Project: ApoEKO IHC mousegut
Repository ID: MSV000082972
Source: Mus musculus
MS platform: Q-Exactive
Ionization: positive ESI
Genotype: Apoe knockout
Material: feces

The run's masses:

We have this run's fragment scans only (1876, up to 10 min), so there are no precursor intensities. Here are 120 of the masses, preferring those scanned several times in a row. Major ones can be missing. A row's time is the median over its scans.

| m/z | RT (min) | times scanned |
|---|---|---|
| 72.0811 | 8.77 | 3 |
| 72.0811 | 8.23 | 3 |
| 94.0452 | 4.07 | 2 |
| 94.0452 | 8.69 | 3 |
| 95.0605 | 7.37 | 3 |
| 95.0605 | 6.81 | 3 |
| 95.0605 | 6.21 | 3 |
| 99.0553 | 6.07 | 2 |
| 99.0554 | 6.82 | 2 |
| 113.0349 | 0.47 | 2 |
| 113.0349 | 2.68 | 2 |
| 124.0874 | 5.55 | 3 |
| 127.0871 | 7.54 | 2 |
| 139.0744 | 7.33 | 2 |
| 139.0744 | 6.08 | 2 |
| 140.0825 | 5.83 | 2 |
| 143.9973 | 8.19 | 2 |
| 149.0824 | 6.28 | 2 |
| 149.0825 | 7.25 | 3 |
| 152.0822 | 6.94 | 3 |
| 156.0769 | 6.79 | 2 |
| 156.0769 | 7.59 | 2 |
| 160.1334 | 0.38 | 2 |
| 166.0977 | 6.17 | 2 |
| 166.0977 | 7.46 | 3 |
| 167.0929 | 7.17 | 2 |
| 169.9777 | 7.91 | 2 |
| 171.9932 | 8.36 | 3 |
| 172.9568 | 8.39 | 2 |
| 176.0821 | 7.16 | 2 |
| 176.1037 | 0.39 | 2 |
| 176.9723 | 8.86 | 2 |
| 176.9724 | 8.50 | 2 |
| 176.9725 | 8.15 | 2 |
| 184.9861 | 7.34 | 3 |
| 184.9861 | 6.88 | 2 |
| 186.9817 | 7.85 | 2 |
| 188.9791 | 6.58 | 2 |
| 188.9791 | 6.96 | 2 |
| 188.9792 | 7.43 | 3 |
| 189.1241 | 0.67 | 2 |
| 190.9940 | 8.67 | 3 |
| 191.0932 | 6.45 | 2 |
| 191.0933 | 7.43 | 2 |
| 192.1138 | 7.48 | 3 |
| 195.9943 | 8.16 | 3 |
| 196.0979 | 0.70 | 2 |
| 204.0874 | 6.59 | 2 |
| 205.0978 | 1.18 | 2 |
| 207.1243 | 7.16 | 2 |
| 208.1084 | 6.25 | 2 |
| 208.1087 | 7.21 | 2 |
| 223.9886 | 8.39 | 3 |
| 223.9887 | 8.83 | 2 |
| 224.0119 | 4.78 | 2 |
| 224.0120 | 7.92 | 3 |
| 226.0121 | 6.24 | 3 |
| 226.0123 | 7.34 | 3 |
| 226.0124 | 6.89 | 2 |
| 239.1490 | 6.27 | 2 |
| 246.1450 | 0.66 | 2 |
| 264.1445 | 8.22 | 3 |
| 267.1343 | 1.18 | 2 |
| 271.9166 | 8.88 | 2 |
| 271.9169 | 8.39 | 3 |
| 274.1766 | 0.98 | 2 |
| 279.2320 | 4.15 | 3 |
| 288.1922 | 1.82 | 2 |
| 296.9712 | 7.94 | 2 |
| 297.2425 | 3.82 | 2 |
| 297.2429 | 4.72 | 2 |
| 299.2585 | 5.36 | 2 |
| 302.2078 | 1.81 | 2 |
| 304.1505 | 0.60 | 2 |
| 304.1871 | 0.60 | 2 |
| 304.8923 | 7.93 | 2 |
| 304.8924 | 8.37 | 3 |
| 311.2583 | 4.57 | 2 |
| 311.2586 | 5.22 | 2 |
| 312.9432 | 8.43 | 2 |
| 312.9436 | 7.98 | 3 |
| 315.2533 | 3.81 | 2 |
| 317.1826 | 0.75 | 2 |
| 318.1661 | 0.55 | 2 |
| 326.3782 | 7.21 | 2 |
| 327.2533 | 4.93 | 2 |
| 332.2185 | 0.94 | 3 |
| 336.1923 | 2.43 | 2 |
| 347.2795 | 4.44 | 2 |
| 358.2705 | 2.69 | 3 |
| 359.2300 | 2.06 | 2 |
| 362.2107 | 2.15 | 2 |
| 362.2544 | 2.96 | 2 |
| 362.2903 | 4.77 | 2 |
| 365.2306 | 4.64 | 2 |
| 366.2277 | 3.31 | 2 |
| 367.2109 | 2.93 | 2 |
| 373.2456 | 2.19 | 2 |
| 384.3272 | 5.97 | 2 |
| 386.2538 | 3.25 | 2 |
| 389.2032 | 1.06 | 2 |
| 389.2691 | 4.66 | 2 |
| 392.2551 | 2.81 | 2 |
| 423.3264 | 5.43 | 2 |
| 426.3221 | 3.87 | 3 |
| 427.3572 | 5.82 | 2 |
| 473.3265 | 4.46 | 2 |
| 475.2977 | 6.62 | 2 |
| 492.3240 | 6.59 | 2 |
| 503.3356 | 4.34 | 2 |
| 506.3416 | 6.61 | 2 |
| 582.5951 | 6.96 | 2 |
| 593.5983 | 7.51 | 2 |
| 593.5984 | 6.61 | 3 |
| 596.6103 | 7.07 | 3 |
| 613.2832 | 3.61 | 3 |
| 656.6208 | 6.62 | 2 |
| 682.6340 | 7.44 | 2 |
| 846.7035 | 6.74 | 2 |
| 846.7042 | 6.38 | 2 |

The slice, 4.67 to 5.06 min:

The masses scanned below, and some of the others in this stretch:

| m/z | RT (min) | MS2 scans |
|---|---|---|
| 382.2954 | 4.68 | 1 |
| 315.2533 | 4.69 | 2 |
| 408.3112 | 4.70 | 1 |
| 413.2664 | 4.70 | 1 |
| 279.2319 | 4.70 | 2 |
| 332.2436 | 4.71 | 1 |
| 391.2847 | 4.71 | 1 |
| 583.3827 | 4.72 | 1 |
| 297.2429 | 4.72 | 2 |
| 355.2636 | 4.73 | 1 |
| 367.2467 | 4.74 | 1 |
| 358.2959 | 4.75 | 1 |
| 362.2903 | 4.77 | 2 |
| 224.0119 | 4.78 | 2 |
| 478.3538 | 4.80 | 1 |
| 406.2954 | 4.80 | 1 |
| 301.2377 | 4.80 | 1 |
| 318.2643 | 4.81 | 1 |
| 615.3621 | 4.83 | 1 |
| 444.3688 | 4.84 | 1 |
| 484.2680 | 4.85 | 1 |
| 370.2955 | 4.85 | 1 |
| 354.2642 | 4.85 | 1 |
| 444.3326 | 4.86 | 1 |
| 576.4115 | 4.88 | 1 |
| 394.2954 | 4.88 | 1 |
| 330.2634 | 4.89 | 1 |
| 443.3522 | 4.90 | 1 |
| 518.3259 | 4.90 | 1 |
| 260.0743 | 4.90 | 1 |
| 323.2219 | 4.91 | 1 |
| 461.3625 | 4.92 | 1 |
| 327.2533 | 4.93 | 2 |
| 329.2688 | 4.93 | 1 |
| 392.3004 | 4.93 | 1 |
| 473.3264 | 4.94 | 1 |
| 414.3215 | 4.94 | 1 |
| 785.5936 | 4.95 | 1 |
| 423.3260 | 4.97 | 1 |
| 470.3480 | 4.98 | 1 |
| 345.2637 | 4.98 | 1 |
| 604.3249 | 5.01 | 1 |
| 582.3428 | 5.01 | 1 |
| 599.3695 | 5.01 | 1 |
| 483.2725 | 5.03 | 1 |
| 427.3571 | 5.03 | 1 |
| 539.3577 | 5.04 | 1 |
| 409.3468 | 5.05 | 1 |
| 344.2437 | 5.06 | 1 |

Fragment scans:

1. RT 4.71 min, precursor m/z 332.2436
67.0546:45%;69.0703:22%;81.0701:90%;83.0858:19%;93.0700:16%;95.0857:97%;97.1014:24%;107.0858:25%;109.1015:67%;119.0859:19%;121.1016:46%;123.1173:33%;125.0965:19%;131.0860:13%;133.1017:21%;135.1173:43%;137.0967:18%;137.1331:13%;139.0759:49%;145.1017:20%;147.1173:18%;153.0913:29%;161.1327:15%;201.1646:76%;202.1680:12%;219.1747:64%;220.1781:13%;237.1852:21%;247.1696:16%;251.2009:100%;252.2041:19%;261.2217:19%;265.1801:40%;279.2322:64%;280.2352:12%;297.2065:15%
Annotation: Tentatively 6-oxoheptadecanedioic acid, O=C(O)CCCCCCCCCCC(=O)CCCCC(=O)O or a related isomer (C17H30O5, [M+NH4]+).
Peaks: 297.2065 C17H29O4+ (loss of H2O + NH3) | 265.1801 C16H25O3+ | 251.2009 C16H27O2+ | 247.1696 C16H23O2+ | 237.1852 C15H25O2+ | 219.1747 C15H23O+ | 201.1646 C15H21+ | 161.1327 C12H17+ | 153.0913 C9H13O2+ | 147.1173 C11H15+ | 145.1017 C11H13+ | 139.0759 C8H11O2+ | 137.1331 C10H17+ | 137.0967 C9H13O+ | 135.1173 C10H15+ | 133.1017 C10H13+ | 131.0860 C10H11+ | 125.0965 C8H13O+ | 123.1173 C9H15+ | 121.1016 C9H13+ | 119.0859 C9H11+ | 109.1015 C8H13+ | 107.0858 C8H11+ | 97.1014 C7H13+ | 95.0857 C7H11+ | 93.0700 C7H9+ | 83.0858 C6H11+ | 81.0701 C6H9+ | 69.0703 C5H9+ | 67.0546 C5H7+

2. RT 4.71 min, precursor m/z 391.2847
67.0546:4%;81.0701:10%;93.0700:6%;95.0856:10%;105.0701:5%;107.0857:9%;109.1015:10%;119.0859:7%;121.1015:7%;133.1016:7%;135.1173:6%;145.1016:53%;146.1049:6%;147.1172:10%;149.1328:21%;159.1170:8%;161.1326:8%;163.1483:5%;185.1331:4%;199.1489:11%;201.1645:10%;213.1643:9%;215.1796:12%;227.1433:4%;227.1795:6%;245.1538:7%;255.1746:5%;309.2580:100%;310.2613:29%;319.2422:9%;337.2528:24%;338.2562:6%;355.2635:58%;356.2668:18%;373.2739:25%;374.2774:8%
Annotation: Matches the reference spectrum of 12-Ketolithocholic acid. Formula C24H38O4, ion [M+H]+, structure CC(CCC(=O)O)C1CCC2C3CCC4CC(O)CCC4(C)C3CC(=O)C12C.
Peaks: 373.2739 C24H37O3+ (loss of H2O) | 355.2635 C24H35O2+ (loss of 2 H2O) | 337.2528 C24H33O+ (loss of 3 H2O) | 319.2422 C24H31+ | 309.2580 C23H33+ | 245.1538 C16H21O2+ | 227.1795 C17H23+ | 215.1796 C16H23+ | 213.1643 C16H21+ | 201.1645 C15H21+ | 199.1489 C15H19+ | 185.1331 C14H17+ | 163.1483 C12H19+ | 161.1326 C12H17+ | 159.1170 C12H15+ | 149.1328 C11H17+ | 147.1172 C11H15+ | 145.1016 C11H13+ | 135.1173 C10H15+ | 133.1016 C10H13+ | 121.1015 C9H13+ | 119.0859 C9H11+ | 109.1015 C8H13+ | 107.0857 C8H11+ | 105.0701 C8H9+ | 95.0856 C7H11+ | 93.0700 C7H9+ | 81.0701 C6H9+ | 67.0546 C5H7+

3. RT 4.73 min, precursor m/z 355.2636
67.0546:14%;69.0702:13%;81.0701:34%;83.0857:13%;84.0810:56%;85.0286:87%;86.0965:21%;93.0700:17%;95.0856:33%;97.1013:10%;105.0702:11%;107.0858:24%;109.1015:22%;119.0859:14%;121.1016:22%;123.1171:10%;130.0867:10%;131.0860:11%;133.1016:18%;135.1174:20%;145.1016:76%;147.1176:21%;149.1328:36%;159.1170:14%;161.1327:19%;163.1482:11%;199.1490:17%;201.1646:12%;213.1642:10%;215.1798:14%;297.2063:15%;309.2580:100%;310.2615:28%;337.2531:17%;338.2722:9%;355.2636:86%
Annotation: Elutes with scan 2, and together they fit one molecule, C24H38O4, as [M+H]+ there and [M+H-2H2O]+ here. Without that clue: Neutral losses: H2O to 337.2531, CH2O2 to 309.2580. Small ions: 163.1482 C12H19+, 161.1327 C12H17+, 159.1170 C12H15+, 149.1328 C11H17+, 147.1176 C11H15+, 145.1016 C11H13+, 135.1174 C10H15+, 133.1016 C10H13+, 131.0860 C10H11+, 130.0867 C6H12NO2+, 123.1171 C9H15+, 121.1016 C9H13+, 119.0859 C9H11+, 109.1015 C8H13+, 107.0858 C8H11+, 105.0702 C8H9+, 97.1013 C7H13+, 95.0856 C7H11+, 93.0700 C7H9+, 86.0965 C5H12N+, 85.0286 C4H5O2+, 84.0810 C5H10N+, 83.0857 C6H11+, 81.0701 C6H9+, 69.0702 C5H9+, 67.0546 C5H7+. Often a marker: 86.0965 (leucine or isoleucine immonium), 84.0810 (lysine or pipecolate immonium); isomers are possible. Formula: undetermined. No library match.

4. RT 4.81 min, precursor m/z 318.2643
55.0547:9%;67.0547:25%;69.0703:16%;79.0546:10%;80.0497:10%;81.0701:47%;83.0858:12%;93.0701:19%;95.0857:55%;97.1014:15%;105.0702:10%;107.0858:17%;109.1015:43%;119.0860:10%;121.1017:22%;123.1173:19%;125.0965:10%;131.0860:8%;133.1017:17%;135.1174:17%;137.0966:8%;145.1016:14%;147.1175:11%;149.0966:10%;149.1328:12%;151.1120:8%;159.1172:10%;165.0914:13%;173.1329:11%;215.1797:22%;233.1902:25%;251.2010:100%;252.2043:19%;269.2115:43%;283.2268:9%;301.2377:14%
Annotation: Likely formula C17H32O4 ([M+NH4]+, ion C17H36NO4+). Class: Fatty Acyls.
Ranked candidates for C17H32O4 [M+NH4]+: 35% methyl 16-hydroxy-9-oxohexadecanoate, COC(=O)CCCCCCCC(=O)CCCCCCCO | 4% methyl 16-hydroxy-8-oxohexadecanoate, COC(=O)CCCCCCC(=O)CCCCCCCCO | 4% methyl 8-[3-(6-hydroxyhexyl)oxiran-2-yl]octanoate, COC(=O)CCCCCCCC1OC1CCCCCCO | 57% none of these
Peaks: 301.2377 C17H33O4+ (loss of NH3) | 283.2268 C17H31O3+ (loss of H2O + NH3) | 269.2115 C16H29O3+ | 251.2010 C16H27O2+ | 233.1902 C16H25O+ | 215.1797 C16H23+ | 173.1329 C13H17+ | 165.0914 C10H13O2+ | 159.1172 C12H15+ | 151.1120 C10H15O+ | 149.1328 C11H17+ | 149.0966 C10H13O+ | 147.1175 C11H15+ | 145.1016 C11H13+ | 137.0966 C9H13O+ | 135.1174 C10H15+ | 133.1017 C10H13+ | 131.0860 C10H11+ | 125.0965 C8H13O+ | 123.1173 C9H15+ | 121.1017 C9H13+ | 119.0860 C9H11+ | 109.1015 C8H13+ | 107.0858 C8H11+ | 105.0702 C8H9+ | 97.1014 C7H13+ | 95.0857 C7H11+ | 93.0701 C7H9+ | 83.0858 C6H11+ | 81.0701 C6H9+ | 79.0546 C6H7+ | 69.0703 C5H9+ | 67.0547 C5H7+ | 55.0547 C4H7+

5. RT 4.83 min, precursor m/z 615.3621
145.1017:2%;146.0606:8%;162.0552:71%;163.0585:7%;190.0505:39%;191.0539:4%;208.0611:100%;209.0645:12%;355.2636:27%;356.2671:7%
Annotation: Tentative composition C34H51N2O8+. Class: Steroids and steroid derivatives.
Peaks: 355.2636 C24H35O2+ | 208.0611 C10H10NO4+ | 190.0505 C10H8NO3+ | 162.0552 C9H8NO2+ | 146.0606 C9H8NO+

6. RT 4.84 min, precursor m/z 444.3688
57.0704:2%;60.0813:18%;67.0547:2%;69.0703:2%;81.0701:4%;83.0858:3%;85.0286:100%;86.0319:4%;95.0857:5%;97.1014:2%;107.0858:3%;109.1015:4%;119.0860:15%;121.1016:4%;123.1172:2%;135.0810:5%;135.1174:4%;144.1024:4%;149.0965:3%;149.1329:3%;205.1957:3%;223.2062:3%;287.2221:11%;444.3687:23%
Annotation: CAR 18:0;O, C25H49NO5, [M+H]+; acylcarnitine by its class-specific fragments.
Peaks: 444.3687 precursor | 287.2221 C16H31O4+ | 144.1024 C7H14NO2+ | 135.0810 C9H11O+ | 119.0860 C9H11+ | 109.1015 C8H13+ | 95.0857 C7H11+ | 85.0286 C4H5O2+ | 81.0701 C6H9+ | 60.0813 C3H10N+

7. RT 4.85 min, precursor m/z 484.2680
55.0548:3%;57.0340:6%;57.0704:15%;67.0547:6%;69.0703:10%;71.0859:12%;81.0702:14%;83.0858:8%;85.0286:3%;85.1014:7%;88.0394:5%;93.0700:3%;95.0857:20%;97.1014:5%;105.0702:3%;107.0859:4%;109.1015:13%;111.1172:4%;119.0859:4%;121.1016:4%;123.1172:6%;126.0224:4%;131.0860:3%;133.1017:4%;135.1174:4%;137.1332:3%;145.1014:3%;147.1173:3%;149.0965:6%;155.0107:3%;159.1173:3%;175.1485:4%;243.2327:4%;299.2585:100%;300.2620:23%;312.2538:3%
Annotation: The ion is C21H43NO9P+. Class: Glycerophospholipids.
Peaks: 299.2585 C18H35O3+ | 149.0965 C10H13O+ | 135.1174 C10H15+ | 123.1172 C9H15+ | 119.0859 C9H11+ | 109.1015 C8H13+ | 107.0859 C8H11+ | 97.1014 C7H13+ | 95.0857 C7H11+ | 88.0394 C3H6NO2+ | 85.1014 C6H13+ | 83.0858 C6H11+ | 81.0702 C6H9+ | 71.0859 C5H11+ | 69.0703 C5H9+ | 67.0547 C5H7+ | 57.0704 C4H9+ | 57.0340 C3H5O+

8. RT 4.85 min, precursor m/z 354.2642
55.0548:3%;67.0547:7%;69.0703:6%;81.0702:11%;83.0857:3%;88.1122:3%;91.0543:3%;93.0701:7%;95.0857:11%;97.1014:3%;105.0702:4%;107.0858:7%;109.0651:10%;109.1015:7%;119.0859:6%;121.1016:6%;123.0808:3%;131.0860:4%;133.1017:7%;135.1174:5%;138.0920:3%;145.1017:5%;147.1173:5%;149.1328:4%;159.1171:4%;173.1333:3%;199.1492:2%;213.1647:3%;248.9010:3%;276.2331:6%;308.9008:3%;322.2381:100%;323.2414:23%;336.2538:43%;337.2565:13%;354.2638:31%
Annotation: The ion is C20H36NO4+.
Peaks: 354.2638 precursor | 336.2538 C20H34NO3+ (loss of H2O) | 322.2381 C19H32NO3+ (loss of CH4O) | 276.2331 C18H30NO+ (loss of C2H6O3) | 159.1171 C12H15+ | 147.1173 C11H15+ | 145.1017 C11H13+ | 135.1174 C10H15+ | 133.1017 C10H13+ | 121.1016 C9H13+ | 119.0859 C9H11+ | 109.1015 C8H13+ | 109.0651 C7H9O+ | 107.0858 C8H11+ | 105.0702 C8H9+ | 95.0857 C7H11+ | 93.0701 C7H9+ | 81.0702 C6H9+ | 69.0703 C5H9+ | 67.0547 C5H7+

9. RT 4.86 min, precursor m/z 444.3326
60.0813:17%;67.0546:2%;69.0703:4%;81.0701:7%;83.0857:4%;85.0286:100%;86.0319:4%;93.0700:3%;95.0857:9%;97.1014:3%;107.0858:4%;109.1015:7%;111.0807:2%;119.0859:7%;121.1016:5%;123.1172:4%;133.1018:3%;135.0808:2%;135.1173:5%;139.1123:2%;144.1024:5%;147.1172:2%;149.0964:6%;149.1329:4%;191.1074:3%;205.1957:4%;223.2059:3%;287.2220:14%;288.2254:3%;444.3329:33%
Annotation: Fragments are those of a acylcarnitine. Mass fits CAR 17:1;O2, C24H45NO6, as [M+H]+. Only the carbons, unsaturation and extra oxygens of the chain are known.
Peaks: 444.3329 precursor | 287.2220 C16H31O4+ | 149.1329 C11H17+ | 149.0964 C10H13O+ | 144.1024 C7H14NO2+ | 135.1173 C10H15+ | 123.1172 C9H15+ | 121.1016 C9H13+ | 119.0859 C9H11+ | 109.1015 C8H13+ | 95.0857 C7H11+ | 85.0286 C4H5O2+ | 81.0701 C6H9+ | 69.0703 C5H9+ | 60.0813 C3H10N+

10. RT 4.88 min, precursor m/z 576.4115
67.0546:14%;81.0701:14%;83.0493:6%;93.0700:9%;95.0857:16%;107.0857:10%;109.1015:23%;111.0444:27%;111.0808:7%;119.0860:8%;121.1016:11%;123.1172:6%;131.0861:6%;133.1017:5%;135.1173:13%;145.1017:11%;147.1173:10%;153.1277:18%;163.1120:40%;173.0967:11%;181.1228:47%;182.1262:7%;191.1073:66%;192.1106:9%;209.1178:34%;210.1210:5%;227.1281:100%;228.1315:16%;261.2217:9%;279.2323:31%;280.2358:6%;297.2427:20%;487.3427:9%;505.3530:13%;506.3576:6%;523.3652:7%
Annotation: Likely formula C30H54O9 ([M+NH4]+, ion C30H58NO9+).
Peaks: 523.3652 C30H51O7+ (loss of 2 H2O + NH3) | 505.3530 C30H49O6+ | 487.3427 C30H47O5+ | 297.2427 C18H33O3+ | 279.2323 C18H31O2+ | 261.2217 C18H29O+ | 227.1281 C12H19O4+ | 209.1178 C12H17O3+ | 191.1073 C12H15O2+ | 181.1228 C11H17O2+ | 173.0967 C12H13O+ | 163.1120 C11H15O+ | 153.1277 C10H17O+ | 147.1173 C11H15+ | 145.1017 C11H13+ | 135.1173 C10H15+ | 133.1017 C10H13+ | 131.0861 C10H11+ | 123.1172 C9H15+ | 121.1016 C9H13+ | 119.0860 C9H11+ | 111.0808 C7H11O+ | 111.0444 C6H7O2+ | 109.1015 C8H13+ | 107.0857 C8H11+ | 95.0857 C7H11+ | 93.0700 C7H9+ | 83.0493 C5H7O+ | 81.0701 C6H9+ | 67.0546 C5H7+

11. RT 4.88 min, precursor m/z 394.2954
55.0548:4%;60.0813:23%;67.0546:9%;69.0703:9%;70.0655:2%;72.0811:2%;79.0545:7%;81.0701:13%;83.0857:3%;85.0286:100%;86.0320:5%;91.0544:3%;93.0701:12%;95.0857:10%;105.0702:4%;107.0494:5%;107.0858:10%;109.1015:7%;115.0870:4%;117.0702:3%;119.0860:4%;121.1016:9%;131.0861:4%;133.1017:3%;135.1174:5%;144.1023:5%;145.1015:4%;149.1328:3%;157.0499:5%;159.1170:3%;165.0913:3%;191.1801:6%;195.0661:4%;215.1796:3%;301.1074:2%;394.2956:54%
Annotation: The ion is C23H40NO4+. Class: Fatty Acyls.
Peaks: 394.2956 precursor | 191.1801 C14H23+ | 157.0499 C7H9O4+ | 144.1023 C7H14NO2+ | 135.1174 C10H15+ | 131.0861 C10H11+ | 121.1016 C9H13+ | 109.1015 C8H13+ | 107.0858 C8H11+ | 107.0494 C7H7O+ | 105.0702 C8H9+ | 95.0857 C7H11+ | 93.0701 C7H9+ | 85.0286 C4H5O2+ | 81.0701 C6H9+ | 79.0545 C6H7+ | 69.0703 C5H9+ | 67.0546 C5H7+ | 60.0813 C3H10N+

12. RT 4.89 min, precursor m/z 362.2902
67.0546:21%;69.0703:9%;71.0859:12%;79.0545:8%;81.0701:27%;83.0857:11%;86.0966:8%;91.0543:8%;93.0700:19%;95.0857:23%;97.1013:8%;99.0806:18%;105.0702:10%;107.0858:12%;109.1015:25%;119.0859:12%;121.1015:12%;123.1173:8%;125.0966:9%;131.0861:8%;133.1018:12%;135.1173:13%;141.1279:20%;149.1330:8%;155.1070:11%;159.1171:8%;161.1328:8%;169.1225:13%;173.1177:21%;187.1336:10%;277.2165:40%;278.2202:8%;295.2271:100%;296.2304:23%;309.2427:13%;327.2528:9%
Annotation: Likely formula C19H36O5 ([M+NH4]+, ion C19H40NO5+). Class: Fatty Acyls.
Peaks: 327.2528 C19H35O4+ (loss of H2O + NH3) | 309.2427 C19H33O3+ (loss of 2 H2O + NH3) | 295.2271 C18H31O3+ | 277.2165 C18H29O2+ | 187.1336 C10H19O3+ | 173.1177 C9H17O3+ | 169.1225 C10H17O2+ | 161.1328 C12H17+ | 159.1171 C12H15+ | 155.1070 C9H15O2+ | 149.1330 C11H17+ | 141.1279 C9H17O+ | 135.1173 C10H15+ | 133.1018 C10H13+ | 131.0861 C10H11+ | 125.0966 C8H13O+ | 123.1173 C9H15+ | 121.1015 C9H13+ | 119.0859 C9H11+ | 109.1015 C8H13+ | 107.0858 C8H11+ | 105.0702 C8H9+ | 99.0806 C6H11O+ | 97.1013 C7H13+ | 95.0857 C7H11+ | 93.0700 C7H9+ | 91.0543 C7H7+ | 83.0857 C6H11+ | 81.0701 C6H9+ | 79.0545 C6H7+ | 71.0859 C5H11+ | 69.0703 C5H9+ | 67.0546 C5H7+

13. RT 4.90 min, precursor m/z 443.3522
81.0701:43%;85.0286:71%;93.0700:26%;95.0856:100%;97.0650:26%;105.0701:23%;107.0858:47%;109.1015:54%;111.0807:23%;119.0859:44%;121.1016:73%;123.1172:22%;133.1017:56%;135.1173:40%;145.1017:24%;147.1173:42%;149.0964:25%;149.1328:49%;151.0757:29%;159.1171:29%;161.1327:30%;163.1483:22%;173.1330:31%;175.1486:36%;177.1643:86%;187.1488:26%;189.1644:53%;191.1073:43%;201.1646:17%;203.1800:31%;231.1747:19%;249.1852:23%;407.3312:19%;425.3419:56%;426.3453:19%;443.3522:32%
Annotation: The ion is C29H47O3+.
Peaks: 443.3522 precursor | 425.3419 C29H45O2+ (loss of H2O) | 407.3312 C29H43O+ (loss of 2 H2O) | 249.1852 C16H25O2+ | 231.1747 C16H23O+ | 203.1800 C15H23+ | 201.1646 C15H21+ | 191.1073 C12H15O2+ | 189.1644 C14H21+ | 187.1488 C14H19+ | 177.1643 C13H21+ | 175.1486 C13H19+ | 173.1330 C13H17+ | 163.1483 C12H19+ | 161.1327 C12H17+ | 159.1171 C12H15+ | 151.0757 C9H11O2+ | 149.1328 C11H17+ | 149.0964 C10H13O+ | 147.1173 C11H15+ | 145.1017 C11H13+ | 135.1173 C10H15+ | 133.1017 C10H13+ | 123.1172 C9H15+ | 121.1016 C9H13+ | 119.0859 C9H11+ | 111.0807 C7H11O+ | 109.1015 C8H13+ | 107.0858 C8H11+ | 105.0701 C8H9+ | 97.0650 C6H9O+ | 95.0856 C7H11+ | 93.0700 C7H9+ | 85.0286 C4H5O2+ | 81.0701 C6H9+

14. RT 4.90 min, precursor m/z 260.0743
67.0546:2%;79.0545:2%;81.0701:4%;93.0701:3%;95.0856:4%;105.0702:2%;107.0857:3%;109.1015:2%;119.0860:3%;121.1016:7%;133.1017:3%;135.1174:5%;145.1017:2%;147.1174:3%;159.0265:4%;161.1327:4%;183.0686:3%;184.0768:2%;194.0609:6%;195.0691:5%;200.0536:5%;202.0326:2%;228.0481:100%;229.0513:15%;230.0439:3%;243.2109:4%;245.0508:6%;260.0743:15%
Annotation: Likely formula C14H13NO2S ([M+H]+, ion C14H14NO2S+).
Peaks: 260.0743 precursor | 228.0481 C13H10NOS+ (loss of CH4O) | 200.0536 C12H10NS+ (loss of C2H4O2) | 194.0609 C13H8NO+

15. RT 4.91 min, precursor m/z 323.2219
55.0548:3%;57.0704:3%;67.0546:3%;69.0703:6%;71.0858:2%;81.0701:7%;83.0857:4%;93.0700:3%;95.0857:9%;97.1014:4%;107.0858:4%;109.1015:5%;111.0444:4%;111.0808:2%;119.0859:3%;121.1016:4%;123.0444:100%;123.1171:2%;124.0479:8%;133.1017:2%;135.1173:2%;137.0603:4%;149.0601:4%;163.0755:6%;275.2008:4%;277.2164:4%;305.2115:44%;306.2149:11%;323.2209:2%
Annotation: The ion is C19H31O4+.
Peaks: 323.2209 precursor | 305.2115 C19H29O3+ (loss of H2O) | 277.2164 C18H29O2+ (loss of CH2O2) | 275.2008 C18H27O2+ (loss of CH4O2) | 163.0755 C10H11O2+ | 149.0601 C9H9O2+ | 123.0444 C7H7O2+ | 121.1016 C9H13+ | 111.0444 C6H7O2+ | 109.1015 C8H13+ | 107.0858 C8H11+ | 95.0857 C7H11+ | 81.0701 C6H9+ | 69.0703 C5H9+

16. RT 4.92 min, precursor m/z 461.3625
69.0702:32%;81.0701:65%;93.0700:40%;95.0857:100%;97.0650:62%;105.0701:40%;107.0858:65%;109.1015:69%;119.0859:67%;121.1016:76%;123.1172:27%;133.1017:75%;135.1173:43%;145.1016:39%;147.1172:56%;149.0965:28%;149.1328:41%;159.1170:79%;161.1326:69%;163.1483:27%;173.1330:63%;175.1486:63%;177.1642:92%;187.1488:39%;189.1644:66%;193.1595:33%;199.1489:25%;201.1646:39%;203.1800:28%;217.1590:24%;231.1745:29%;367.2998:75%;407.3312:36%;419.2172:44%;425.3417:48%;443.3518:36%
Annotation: Level 3: related to the [M+H-H2O]+ ion of Panaxatriol, CC1(C)CCCC(C)(C2CCC3(C)C2C(O)CC2C4(C)CCC(O)C(C)(C)C4C(O)CC23C)O1, with +O -CH2 (+1.9793 Da). That gives C29H49O4+. The link is tentative.
Peaks: 443.3518 C29H47O3+ (loss of H2O) | 425.3417 C29H45O2+ (loss of 2 H2O) | 407.3312 C29H43O+ (loss of 3 H2O) | 217.1590 C15H21O+ | 203.1800 C15H23+ | 201.1646 C15H21+ | 189.1644 C14H21+ | 187.1488 C14H19+ | 177.1642 C13H21+ | 175.1486 C13H19+ | 173.1330 C13H17+ | 163.1483 C12H19+ | 161.1326 C12H17+ | 159.1170 C12H15+ | 149.1328 C11H17+ | 149.0965 C10H13O+ | 147.1172 C11H15+ | 145.1016 C11H13+ | 135.1173 C10H15+ | 133.1017 C10H13+ | 123.1172 C9H15+ | 121.1016 C9H13+ | 119.0859 C9H11+ | 109.1015 C8H13+ | 107.0858 C8H11+ | 105.0701 C8H9+ | 97.0650 C6H9O+ | 95.0857 C7H11+ | 93.0700 C7H9+ | 81.0701 C6H9+ | 69.0702 C5H9+

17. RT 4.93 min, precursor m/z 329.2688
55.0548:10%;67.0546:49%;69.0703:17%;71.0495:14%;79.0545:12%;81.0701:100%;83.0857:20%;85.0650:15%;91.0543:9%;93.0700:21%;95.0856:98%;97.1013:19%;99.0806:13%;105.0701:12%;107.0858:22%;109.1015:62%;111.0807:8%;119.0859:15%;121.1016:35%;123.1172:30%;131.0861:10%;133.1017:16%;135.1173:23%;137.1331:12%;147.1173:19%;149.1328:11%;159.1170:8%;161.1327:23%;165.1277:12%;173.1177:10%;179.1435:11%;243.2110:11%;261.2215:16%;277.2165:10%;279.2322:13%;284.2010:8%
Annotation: Likely formula C19H36O4 ([M+H]+, ion C19H37O4+).
Peaks: 279.2322 C18H31O2+ | 277.2165 C18H29O2+ | 261.2215 C18H29O+ | 243.2110 C18H27+ | 179.1435 C12H19O+ | 173.1177 C9H17O3+ | 165.1277 C11H17O+ | 161.1327 C12H17+ | 159.1170 C12H15+ | 149.1328 C11H17+ | 147.1173 C11H15+ | 137.1331 C10H17+ | 135.1173 C10H15+ | 133.1017 C10H13+ | 131.0861 C10H11+ | 123.1172 C9H15+ | 121.1016 C9H13+ | 119.0859 C9H11+ | 111.0807 C7H11O+ | 109.1015 C8H13+ | 107.0858 C8H11+ | 105.0701 C8H9+ | 99.0806 C6H11O+ | 97.1013 C7H13+ | 95.0856 C7H11+ | 93.0700 C7H9+ | 91.0543 C7H7+ | 85.0650 C5H9O+ | 83.0857 C6H11+ | 81.0701 C6H9+ | 79.0545 C6H7+ | 71.0495 C4H7O+ | 69.0703 C5H9+ | 67.0546 C5H7+ | 55.0548 C4H7+

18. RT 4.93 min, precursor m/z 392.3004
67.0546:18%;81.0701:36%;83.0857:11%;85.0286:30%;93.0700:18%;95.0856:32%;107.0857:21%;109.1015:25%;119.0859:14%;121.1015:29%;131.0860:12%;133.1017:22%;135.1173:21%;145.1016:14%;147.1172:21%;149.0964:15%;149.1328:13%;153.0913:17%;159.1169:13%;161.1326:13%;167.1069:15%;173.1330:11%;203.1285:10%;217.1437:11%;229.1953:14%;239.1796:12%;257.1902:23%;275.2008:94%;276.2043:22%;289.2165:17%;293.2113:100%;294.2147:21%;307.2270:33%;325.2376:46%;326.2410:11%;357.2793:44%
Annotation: Likely formula C20H38O6 ([M+NH4]+, ion C20H42NO6+). Class: Fatty Acyls.
Ranked candidates for C20H38O6 [M+NH4]+: 20% Dimethyl (+/-)-phloionate, COC(=O)CCCCCCCC(O)C(O)CCCCCCCC(=O)OC | 80% none of these
Peaks: 325.2376 C19H33O4+ | 307.2270 C19H31O3+ | 293.2113 C18H29O3+ | 289.2165 C19H29O2+ | 275.2008 C18H27O2+ | 229.1953 C17H25+ | 217.1437 C11H21O4+ | 203.1285 C10H19O4+ | 173.1330 C13H17+ | 167.1069 C10H15O2+ | 161.1326 C12H17+ | 159.1169 C12H15+ | 153.0913 C9H13O2+ | 149.1328 C11H17+ | 149.0964 C10H13O+ | 147.1172 C11H15+ | 145.1016 C11H13+ | 135.1173 C10H15+ | 133.1017 C10H13+ | 131.0860 C10H11+ | 121.1015 C9H13+ | 119.0859 C9H11+ | 109.1015 C8H13+ | 107.0857 C8H11+ | 95.0856 C7H11+ | 93.0700 C7H9+ | 85.0286 C4H5O2+ | 83.0857 C6H11+ | 81.0701 C6H9+ | 67.0546 C5H7+

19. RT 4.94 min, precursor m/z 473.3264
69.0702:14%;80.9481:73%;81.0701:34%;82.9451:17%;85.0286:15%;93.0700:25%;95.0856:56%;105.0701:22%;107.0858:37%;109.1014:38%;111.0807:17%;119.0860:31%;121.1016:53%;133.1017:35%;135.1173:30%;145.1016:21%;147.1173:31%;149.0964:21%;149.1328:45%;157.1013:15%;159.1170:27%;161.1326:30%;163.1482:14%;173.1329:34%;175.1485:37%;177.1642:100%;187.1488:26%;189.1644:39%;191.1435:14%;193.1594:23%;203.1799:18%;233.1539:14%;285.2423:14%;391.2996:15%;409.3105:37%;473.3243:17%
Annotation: Likely formula C29H44O5 ([M+H]+, ion C29H45O5+). Class: Prenol lipids.
Peaks: 473.3243 precursor | 409.3105 C28H41O2+ (loss of CH2O2 + H2O) | 391.2996 C28H39O+ | 285.2423 C17H33O3+ | 233.1539 C15H21O2+ | 203.1799 C15H23+ | 193.1594 C13H21O+ | 191.1435 C13H19O+ | 189.1644 C14H21+ | 187.1488 C14H19+ | 177.1642 C13H21+ | 175.1485 C13H19+ | 173.1329 C13H17+ | 163.1482 C12H19+ | 161.1326 C12H17+ | 159.1170 C12H15+ | 157.1013 C12H13+ | 149.1328 C11H17+ | 149.0964 C10H13O+ | 147.1173 C11H15+ | 145.1016 C11H13+ | 135.1173 C10H15+ | 133.1017 C10H13+ | 121.1016 C9H13+ | 119.0860 C9H11+ | 111.0807 C7H11O+ | 109.1014 C8H13+ | 107.0858 C8H11+ | 105.0701 C8H9+ | 95.0856 C7H11+ | 93.0700 C7H9+ | 85.0286 C4H5O2+ | 81.0701 C6H9+ | 69.0702 C5H9+

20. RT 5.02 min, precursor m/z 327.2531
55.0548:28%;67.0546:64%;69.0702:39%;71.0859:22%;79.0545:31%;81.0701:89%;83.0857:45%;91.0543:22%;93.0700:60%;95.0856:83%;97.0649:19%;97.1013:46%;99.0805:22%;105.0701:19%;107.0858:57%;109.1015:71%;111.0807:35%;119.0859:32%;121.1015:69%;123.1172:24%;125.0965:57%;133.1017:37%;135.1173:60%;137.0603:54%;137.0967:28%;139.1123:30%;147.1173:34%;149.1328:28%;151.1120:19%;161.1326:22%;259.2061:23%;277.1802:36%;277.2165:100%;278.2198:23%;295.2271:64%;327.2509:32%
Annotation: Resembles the [M+H-H2O]+ spectrum of FA 18:1;O methyl ester (m/z 295.2632); the precursor differs by +O2. That gives C19H35O4+. Probably two more oxygens; the site is not known. The link is tentative.
Peaks: 327.2509 precursor | 295.2271 C18H31O3+ (loss of CH4O) | 277.2165 C18H29O2+ | 161.1326 C12H17+ | 151.1120 C10H15O+ | 149.1328 C11H17+ | 147.1173 C11H15+ | 139.1123 C9H15O+ | 137.0967 C9H13O+ | 137.0603 C8H9O2+ | 135.1173 C10H15+ | 133.1017 C10H13+ | 125.0965 C8H13O+ | 123.1172 C9H15+ | 121.1015 C9H13+ | 119.0859 C9H11+ | 111.0807 C7H11O+ | 109.1015 C8H13+ | 107.0858 C8H11+ | 105.0701 C8H9+ | 97.1013 C7H13+ | 97.0649 C6H9O+ | 95.0856 C7H11+ | 93.0700 C7H9+ | 91.0543 C7H7+ | 83.0857 C6H11+ | 81.0701 C6H9+ | 79.0545 C6H7+ | 71.0859 C5H11+ | 69.0702 C5H9+ | 67.0546 C5H7+ | 55.0548 C4H7+

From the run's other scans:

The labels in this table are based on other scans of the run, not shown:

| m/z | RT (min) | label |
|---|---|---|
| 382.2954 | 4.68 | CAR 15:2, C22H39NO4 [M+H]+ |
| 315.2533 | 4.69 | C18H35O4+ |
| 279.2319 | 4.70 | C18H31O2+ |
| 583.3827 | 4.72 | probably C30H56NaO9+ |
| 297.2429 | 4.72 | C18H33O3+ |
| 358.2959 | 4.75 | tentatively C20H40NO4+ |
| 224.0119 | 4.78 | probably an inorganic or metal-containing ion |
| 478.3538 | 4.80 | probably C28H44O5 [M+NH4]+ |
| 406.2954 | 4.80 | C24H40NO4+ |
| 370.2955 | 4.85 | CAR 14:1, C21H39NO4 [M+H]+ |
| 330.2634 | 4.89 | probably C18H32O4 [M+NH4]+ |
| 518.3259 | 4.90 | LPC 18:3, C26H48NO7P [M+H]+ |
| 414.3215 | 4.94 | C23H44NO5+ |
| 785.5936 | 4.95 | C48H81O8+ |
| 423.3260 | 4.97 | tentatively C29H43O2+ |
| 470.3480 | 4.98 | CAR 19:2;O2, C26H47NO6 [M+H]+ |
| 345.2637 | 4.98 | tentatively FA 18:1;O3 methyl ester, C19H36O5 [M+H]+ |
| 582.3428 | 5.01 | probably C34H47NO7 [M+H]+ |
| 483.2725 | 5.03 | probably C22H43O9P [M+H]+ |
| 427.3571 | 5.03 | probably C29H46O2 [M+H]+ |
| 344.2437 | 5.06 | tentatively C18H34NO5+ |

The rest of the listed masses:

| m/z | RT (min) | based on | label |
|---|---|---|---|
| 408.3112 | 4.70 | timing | probably [M+NH4]+ of the molecule that gives 391.2847 (putatively 12-Ketolithocholic acid) |
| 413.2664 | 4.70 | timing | probably [M+Na]+ of the molecule that gives 391.2847 (putatively 12-Ketolithocholic acid) |
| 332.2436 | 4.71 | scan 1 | tentatively 6-oxoheptadecanedioic acid or an isomer, C17H30O5 [M+NH4]+ |
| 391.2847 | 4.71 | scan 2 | putatively 12-Ketolithocholic acid, C24H38O4 [M+H]+ |
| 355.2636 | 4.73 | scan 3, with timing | probably [M+H-2H2O]+ of the molecule that gives 391.2847 (putatively 12-Ketolithocholic acid) |
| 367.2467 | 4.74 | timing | probably [M+Na]+ of the molecule that gives 362.2903 (C19H36O5) |
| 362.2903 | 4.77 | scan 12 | probably C19H36O5 [M+NH4]+ |
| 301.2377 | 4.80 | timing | probably [M+H]+ of the molecule that gives 318.2643 (C17H32O4) |
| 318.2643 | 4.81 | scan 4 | probably C17H32O4 [M+NH4]+ |
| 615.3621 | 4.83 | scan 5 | tentatively C34H51N2O8+ |
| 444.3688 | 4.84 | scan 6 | CAR 18:0;O, C25H49NO5 [M+H]+ |
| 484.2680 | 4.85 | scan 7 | C21H43NO9P+ |
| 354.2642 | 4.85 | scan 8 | C20H36NO4+ |
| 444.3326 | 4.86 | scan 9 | CAR 17:1;O2, C24H45NO6 [M+H]+ |
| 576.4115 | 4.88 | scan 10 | probably C30H54O9 [M+NH4]+ |
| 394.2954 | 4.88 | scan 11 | C23H40NO4+ |
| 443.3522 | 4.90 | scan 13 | C29H47O3+ |
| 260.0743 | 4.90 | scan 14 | probably C14H13NO2S [M+H]+ |
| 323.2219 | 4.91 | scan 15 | C19H31O4+ |
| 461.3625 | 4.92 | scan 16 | C29H49O4+ |
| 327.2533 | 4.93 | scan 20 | C19H35O4+ |
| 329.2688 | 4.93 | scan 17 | probably C19H36O4 [M+H]+ |
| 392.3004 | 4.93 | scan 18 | probably C20H38O6 [M+NH4]+ |
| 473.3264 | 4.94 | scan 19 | probably C29H44O5 [M+H]+ |
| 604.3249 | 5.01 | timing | probably [M+Na]+ of the molecule that gives 582.3428 (C34H47NO7) |
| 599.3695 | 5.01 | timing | probably [M+NH4]+ of the molecule that gives 582.3428 (C34H47NO7) |
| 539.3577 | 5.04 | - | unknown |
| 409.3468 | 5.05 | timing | probably [M+H-H2O]+ of the molecule that gives 427.3571 (C29H46O2) |

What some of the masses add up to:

- At 4.71 min, 4 masses probably come from one molecule, putatively 12-Ketolithocholic acid (C24H38O4): 391.2847 [M+H]+, 413.2664 [M+Na]+, 408.3112 [M+NH4]+ and 355.2636 [M+H-2H2O]+.
- At 4.77 min, 2 masses probably come from one molecule, C19H36O5: 362.2903 [M+NH4]+ and 367.2467 [M+Na]+.
- At 4.81 min, 2 masses probably come from one molecule, C17H32O4: 318.2643 [M+NH4]+ and 301.2377 [M+H]+.
- At 5.01 min, 3 masses probably come from one molecule, C34H47NO7: 582.3428 [M+H]+, 604.3249 [M+Na]+ and 599.3695 [M+NH4]+.
- At 5.03 min, 2 masses probably come from one molecule, C29H46O2: 427.3571 [M+H]+ and 409.3468 [M+H-H2O]+.